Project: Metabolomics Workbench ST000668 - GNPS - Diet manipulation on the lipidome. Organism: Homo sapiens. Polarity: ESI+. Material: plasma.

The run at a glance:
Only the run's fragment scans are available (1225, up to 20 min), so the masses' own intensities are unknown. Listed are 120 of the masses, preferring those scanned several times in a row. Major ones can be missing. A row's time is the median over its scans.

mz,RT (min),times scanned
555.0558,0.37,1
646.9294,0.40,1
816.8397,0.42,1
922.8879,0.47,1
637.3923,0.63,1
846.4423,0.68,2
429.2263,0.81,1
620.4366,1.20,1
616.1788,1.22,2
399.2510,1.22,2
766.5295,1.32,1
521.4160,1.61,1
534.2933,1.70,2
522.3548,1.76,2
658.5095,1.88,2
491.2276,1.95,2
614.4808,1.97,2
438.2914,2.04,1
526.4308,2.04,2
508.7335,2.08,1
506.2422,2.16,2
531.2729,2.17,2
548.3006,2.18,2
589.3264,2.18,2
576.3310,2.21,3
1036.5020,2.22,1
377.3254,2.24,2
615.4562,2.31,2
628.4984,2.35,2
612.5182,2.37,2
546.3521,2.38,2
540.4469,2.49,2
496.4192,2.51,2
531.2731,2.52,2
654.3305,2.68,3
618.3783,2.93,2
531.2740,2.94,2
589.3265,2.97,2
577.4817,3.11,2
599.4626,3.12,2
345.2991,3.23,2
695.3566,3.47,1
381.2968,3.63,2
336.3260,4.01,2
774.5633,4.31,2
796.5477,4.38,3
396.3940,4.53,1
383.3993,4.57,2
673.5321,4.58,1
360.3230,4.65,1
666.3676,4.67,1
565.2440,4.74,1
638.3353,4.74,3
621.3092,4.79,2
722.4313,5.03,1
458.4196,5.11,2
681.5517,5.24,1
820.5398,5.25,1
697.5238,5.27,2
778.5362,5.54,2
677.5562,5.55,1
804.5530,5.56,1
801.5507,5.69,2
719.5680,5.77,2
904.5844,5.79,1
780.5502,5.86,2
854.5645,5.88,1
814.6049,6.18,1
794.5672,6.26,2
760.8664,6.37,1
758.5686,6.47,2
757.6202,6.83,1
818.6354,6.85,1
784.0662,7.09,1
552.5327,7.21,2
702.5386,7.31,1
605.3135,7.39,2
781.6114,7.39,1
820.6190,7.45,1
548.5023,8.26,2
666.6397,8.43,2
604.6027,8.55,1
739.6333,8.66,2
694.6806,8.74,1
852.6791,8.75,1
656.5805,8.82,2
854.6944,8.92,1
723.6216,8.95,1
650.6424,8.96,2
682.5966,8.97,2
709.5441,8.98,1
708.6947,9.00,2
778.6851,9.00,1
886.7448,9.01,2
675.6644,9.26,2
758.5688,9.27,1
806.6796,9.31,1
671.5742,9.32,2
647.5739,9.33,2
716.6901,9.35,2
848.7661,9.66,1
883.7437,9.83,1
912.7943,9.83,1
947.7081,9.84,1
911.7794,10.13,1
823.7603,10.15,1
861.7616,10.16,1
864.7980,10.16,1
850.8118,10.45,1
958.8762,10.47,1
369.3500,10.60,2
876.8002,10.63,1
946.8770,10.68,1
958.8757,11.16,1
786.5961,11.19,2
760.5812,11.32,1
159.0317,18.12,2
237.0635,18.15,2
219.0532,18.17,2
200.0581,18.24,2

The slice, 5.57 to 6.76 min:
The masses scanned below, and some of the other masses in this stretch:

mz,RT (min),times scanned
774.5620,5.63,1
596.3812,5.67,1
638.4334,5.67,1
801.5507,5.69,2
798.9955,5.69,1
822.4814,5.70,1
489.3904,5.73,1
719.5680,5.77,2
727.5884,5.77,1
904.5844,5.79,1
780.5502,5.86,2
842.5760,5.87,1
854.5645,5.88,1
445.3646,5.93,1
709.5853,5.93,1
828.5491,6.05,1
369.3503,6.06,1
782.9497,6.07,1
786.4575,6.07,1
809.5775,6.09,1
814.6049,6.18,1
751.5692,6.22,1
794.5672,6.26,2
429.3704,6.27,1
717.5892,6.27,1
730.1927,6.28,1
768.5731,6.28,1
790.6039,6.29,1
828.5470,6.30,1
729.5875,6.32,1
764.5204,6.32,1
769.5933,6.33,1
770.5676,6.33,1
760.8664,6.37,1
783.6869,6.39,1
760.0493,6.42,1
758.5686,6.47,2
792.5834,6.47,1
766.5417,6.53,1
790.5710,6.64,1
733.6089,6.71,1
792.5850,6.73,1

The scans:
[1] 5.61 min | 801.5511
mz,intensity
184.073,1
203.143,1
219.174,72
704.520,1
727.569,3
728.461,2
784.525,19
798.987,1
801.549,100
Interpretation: [M+NH4]+ of C48H69N3O6; best candidate, uncertain: Irganox 3114, CC(C)(C)c1cc(Cn2c(=O)n(Cc3cc(C(C)(C)C)c(O)c(C(C)(C)C)c3)c(=O)n(Cc3cc(C(C)(C)C)c(O)c(C(C)(C)C)c3)c2=O)cc(C(C)(C)C)c1O. Estimated probability 0.65. Class: Benzene and substituted derivatives.
Possible structures for C48H69N3O6 [M+NH4]+ (probability): Irganox 3114, CC(C)(C)c1cc(Cn2c(=O)n(Cc3cc(C(C)(C)C)c(O)c(C(C)(C)C)c3)c(=O)n(Cc3cc(C(C)(C)C)c(O)c(C(C)(C)C)c3)c2=O)cc(C(C)(C)C)c1O: 65%; something else: 35%
Annotated peaks: 219.174: C15H23O+; 784.525: C48H70N3O6+ (loss of NH3); 801.549: C48H73N4O6+ precursor

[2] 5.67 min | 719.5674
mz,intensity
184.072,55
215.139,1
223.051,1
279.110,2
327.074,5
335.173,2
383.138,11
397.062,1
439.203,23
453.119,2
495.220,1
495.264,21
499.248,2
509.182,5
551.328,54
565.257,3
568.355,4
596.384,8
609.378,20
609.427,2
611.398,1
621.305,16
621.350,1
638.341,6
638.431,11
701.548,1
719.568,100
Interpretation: Best ion formula, uncertain: C39H80N2O7P+. This scan alone may not settle the call.

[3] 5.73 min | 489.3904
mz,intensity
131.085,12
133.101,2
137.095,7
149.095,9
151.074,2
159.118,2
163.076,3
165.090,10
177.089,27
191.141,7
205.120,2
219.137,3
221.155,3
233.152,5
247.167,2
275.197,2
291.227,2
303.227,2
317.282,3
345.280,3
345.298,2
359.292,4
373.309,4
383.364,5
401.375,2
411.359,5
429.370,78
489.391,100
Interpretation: Ion formula C31H53O4+; adduct and structure open. Estimated probability 0.98.
Annotated peaks: 131.085: C10H11+; 137.095: C9H13O+; 163.076: C10H11O2+; 165.090: C10H13O2+; 359.292: C24H39O2+; 373.309: C25H41O2+; 383.364: C28H47+; 429.370: C29H49O2+ (loss of C2H4O2); 489.391: C31H53O4+ precursor

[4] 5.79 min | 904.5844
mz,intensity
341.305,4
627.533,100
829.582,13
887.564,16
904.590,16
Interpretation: Likely formula C47H83O13P ([M+NH4]+, ion C47H87NO13P+). Estimated probability 0.99.
Annotated peaks: 341.305: C21H41O3+; 627.533: C41H71O4+; 887.564: C47H84O13P+ (loss of NH3); 904.590: C47H87NO13P+ precursor

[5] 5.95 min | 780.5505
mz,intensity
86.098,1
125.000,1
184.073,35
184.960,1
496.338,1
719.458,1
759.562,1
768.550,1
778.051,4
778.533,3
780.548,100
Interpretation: PC 36:5, C44H78NO8P, [M+H]+; phosphatidylcholine by its class-specific fragments.
Annotated peaks: 184.073: C5H15NO4P+; 780.548: C44H79NO8P+ precursor

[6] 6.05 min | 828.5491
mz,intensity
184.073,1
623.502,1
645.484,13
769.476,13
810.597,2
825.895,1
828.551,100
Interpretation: Likely formula C46H80NO8P ([M+Na]+, ion C46H80NNaO8P+). Estimated probability 0.92. Class: Glycerophospholipids.
Annotated peaks: 769.476: C43H71NaO8P+ (loss of C3H9N); 828.551: C46H80NNaO8P+ precursor

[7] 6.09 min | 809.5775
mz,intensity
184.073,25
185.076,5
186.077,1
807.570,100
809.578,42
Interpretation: Best ion formula, uncertain: C45H82N2O8P+. This ion alone may not settle the call.

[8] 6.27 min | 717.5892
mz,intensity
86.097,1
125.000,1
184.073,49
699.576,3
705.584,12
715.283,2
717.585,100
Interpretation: Level 3: SM 35:1;O2 | C40H81N2O6P | [M+H]+. Only the total of carbons and double bonds is known.
Annotated peaks: 184.073: C5H15NO4P+; 699.576: C40H80N2O5P+ (loss of H2O); 717.585: C40H82N2O6P+ precursor

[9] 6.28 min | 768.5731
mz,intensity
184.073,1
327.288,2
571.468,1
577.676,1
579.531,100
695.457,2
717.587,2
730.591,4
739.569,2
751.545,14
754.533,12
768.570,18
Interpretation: [M+NH4]+ of PG 34:0, C40H79O10P (rule-based lipid annotation).
Annotated peaks: 579.531: C37H71O4+; 751.545: C40H80O10P+ (loss of NH3); 768.570: C40H83NO10P+ precursor

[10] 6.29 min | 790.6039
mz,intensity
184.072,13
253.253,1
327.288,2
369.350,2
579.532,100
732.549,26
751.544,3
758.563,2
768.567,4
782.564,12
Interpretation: Best ion formula, uncertain: C45H86NNaO6P+. This ion alone may not settle the call.

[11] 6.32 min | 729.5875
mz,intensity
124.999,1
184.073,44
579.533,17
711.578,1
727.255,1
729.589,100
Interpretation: Lipid: SM 36:2;O2 (C41H81N2O6P, [M+H]+).
Annotated peaks: 184.073: C5H15NO4P+; 729.589: C41H82N2O6P+ precursor

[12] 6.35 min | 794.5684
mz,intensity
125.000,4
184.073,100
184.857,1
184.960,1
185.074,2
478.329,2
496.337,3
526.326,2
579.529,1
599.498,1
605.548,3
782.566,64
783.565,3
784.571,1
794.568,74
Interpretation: Ion formula C45H81NO8P+; adduct and structure open. Estimated probability 0.99.
Annotated peaks: 125.000: C2H6O4P+; 184.073: C5H15NO4P+; 794.568: C45H81NO8P+ precursor

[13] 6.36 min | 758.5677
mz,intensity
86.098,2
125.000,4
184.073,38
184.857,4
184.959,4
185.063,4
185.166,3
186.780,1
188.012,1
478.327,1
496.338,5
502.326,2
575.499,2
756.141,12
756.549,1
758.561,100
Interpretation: phosphatidylcholine; PC 34:2; C42H80NO8P; [M+H]+.
Annotated peaks: 125.000: C2H6O4P+; 184.073: C5H15NO4P+; 496.338: C24H51NO7P+; 502.326: C26H49NO6P+; 575.499: C37H67O4+; 758.561: C42H81NO8P+ precursor

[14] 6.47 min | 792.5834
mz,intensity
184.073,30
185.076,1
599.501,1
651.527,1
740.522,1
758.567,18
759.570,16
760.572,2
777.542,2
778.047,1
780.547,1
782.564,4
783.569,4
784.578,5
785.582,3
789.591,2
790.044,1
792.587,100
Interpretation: Level 3: PC O-38:6 | C46H82NO7P | [M+H]+.
Annotated peaks: 184.073: C5H15NO4P+; 792.587: C46H83NO7P+ precursor

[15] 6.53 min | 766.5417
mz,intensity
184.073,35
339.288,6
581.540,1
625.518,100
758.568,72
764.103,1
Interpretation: Best ion formula, uncertain: C43H77NO8P+. Estimated probability 0.82.
Annotated peaks: 184.073: C5H15NO4P+; 339.288: C21H39O3+; 625.518: C41H69O4+

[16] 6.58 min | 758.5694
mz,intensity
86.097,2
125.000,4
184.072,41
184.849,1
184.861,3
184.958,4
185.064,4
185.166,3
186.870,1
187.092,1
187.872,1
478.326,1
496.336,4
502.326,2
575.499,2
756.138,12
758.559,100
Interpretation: Fragments are those of a phosphatidylcholine. Mass fits PC 34:2, C42H80NO8P, as [M+H]+.
Annotated peaks: 86.097: C5H12N+; 125.000: C2H6O4P+; 184.072: C5H15NO4P+; 496.336: C24H51NO7P+

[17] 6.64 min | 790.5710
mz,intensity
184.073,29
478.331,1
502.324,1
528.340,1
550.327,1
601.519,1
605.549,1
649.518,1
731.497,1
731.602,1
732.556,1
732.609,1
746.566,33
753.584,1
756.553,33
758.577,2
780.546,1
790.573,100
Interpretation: Level 3: PC O-38:7 | C46H80NO7P | [M+H]+.
Annotated peaks: 184.073: C5H15NO4P+; 790.573: C46H81NO7P+ precursor

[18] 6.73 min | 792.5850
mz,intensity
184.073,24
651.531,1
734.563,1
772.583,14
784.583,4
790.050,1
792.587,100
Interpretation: Lipid: PC O-38:6 (C46H82NO7P, [M+H]+).
Annotated peaks: 184.073: C5H15NO4P+; 792.587: C46H83NO7P+ precursor

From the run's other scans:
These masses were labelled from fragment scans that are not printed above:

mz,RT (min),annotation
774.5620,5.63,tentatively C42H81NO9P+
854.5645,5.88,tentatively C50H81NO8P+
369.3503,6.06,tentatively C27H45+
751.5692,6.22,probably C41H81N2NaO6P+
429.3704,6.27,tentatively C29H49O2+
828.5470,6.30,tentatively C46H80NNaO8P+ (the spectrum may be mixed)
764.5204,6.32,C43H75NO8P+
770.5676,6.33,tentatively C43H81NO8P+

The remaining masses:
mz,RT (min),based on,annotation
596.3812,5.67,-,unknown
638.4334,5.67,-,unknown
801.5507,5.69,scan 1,"tentatively Irganox 3114, C48H69N3O6 [M+NH4]+, usually a lab contaminant"
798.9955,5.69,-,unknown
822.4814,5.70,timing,"probably [M+K]+ of the molecule that gives 801.5507 (tentatively Irganox 3114), usually a lab contaminant"
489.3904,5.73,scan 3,C31H53O4+
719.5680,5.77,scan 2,tentatively C39H80N2O7P+
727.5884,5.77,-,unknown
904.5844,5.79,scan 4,probably C47H83O13P [M+NH4]+
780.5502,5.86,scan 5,"PC 36:5, C44H78NO8P [M+H]+"
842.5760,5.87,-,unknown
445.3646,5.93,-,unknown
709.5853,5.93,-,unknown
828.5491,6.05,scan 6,probably C46H80NO8P [M+Na]+
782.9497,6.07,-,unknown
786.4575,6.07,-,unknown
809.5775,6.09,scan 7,tentatively C45H82N2O8P+
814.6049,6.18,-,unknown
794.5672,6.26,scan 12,C45H81NO8P+
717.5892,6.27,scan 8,"SM 35:1;O2, C40H81N2O6P [M+H]+"
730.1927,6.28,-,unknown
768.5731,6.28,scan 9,"PG 34:0 or its isomer BMP, C40H79O10P [M+NH4]+"
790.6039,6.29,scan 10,tentatively C45H86NNaO6P+
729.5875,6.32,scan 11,"SM 36:2;O2, C41H81N2O6P [M+H]+"
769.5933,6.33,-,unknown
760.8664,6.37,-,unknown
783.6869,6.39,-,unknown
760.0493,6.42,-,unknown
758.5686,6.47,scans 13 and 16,"PC 34:2, C42H80NO8P [M+H]+"
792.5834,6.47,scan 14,"PC O-38:6, C46H82NO7P [M+H]+"
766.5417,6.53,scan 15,tentatively C43H77NO8P+
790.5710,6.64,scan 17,"PC O-38:7, C46H80NO7P [M+H]+"
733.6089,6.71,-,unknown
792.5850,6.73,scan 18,"PC O-38:6, C46H82NO7P [M+H]+"

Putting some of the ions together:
- At 5.69 min, 2 masses probably come from one molecule, tentatively Irganox 3114 (C48H69N3O6), usually a lab contaminant: 801.5507 [M+NH4]+ and 822.4814 [M+K]+.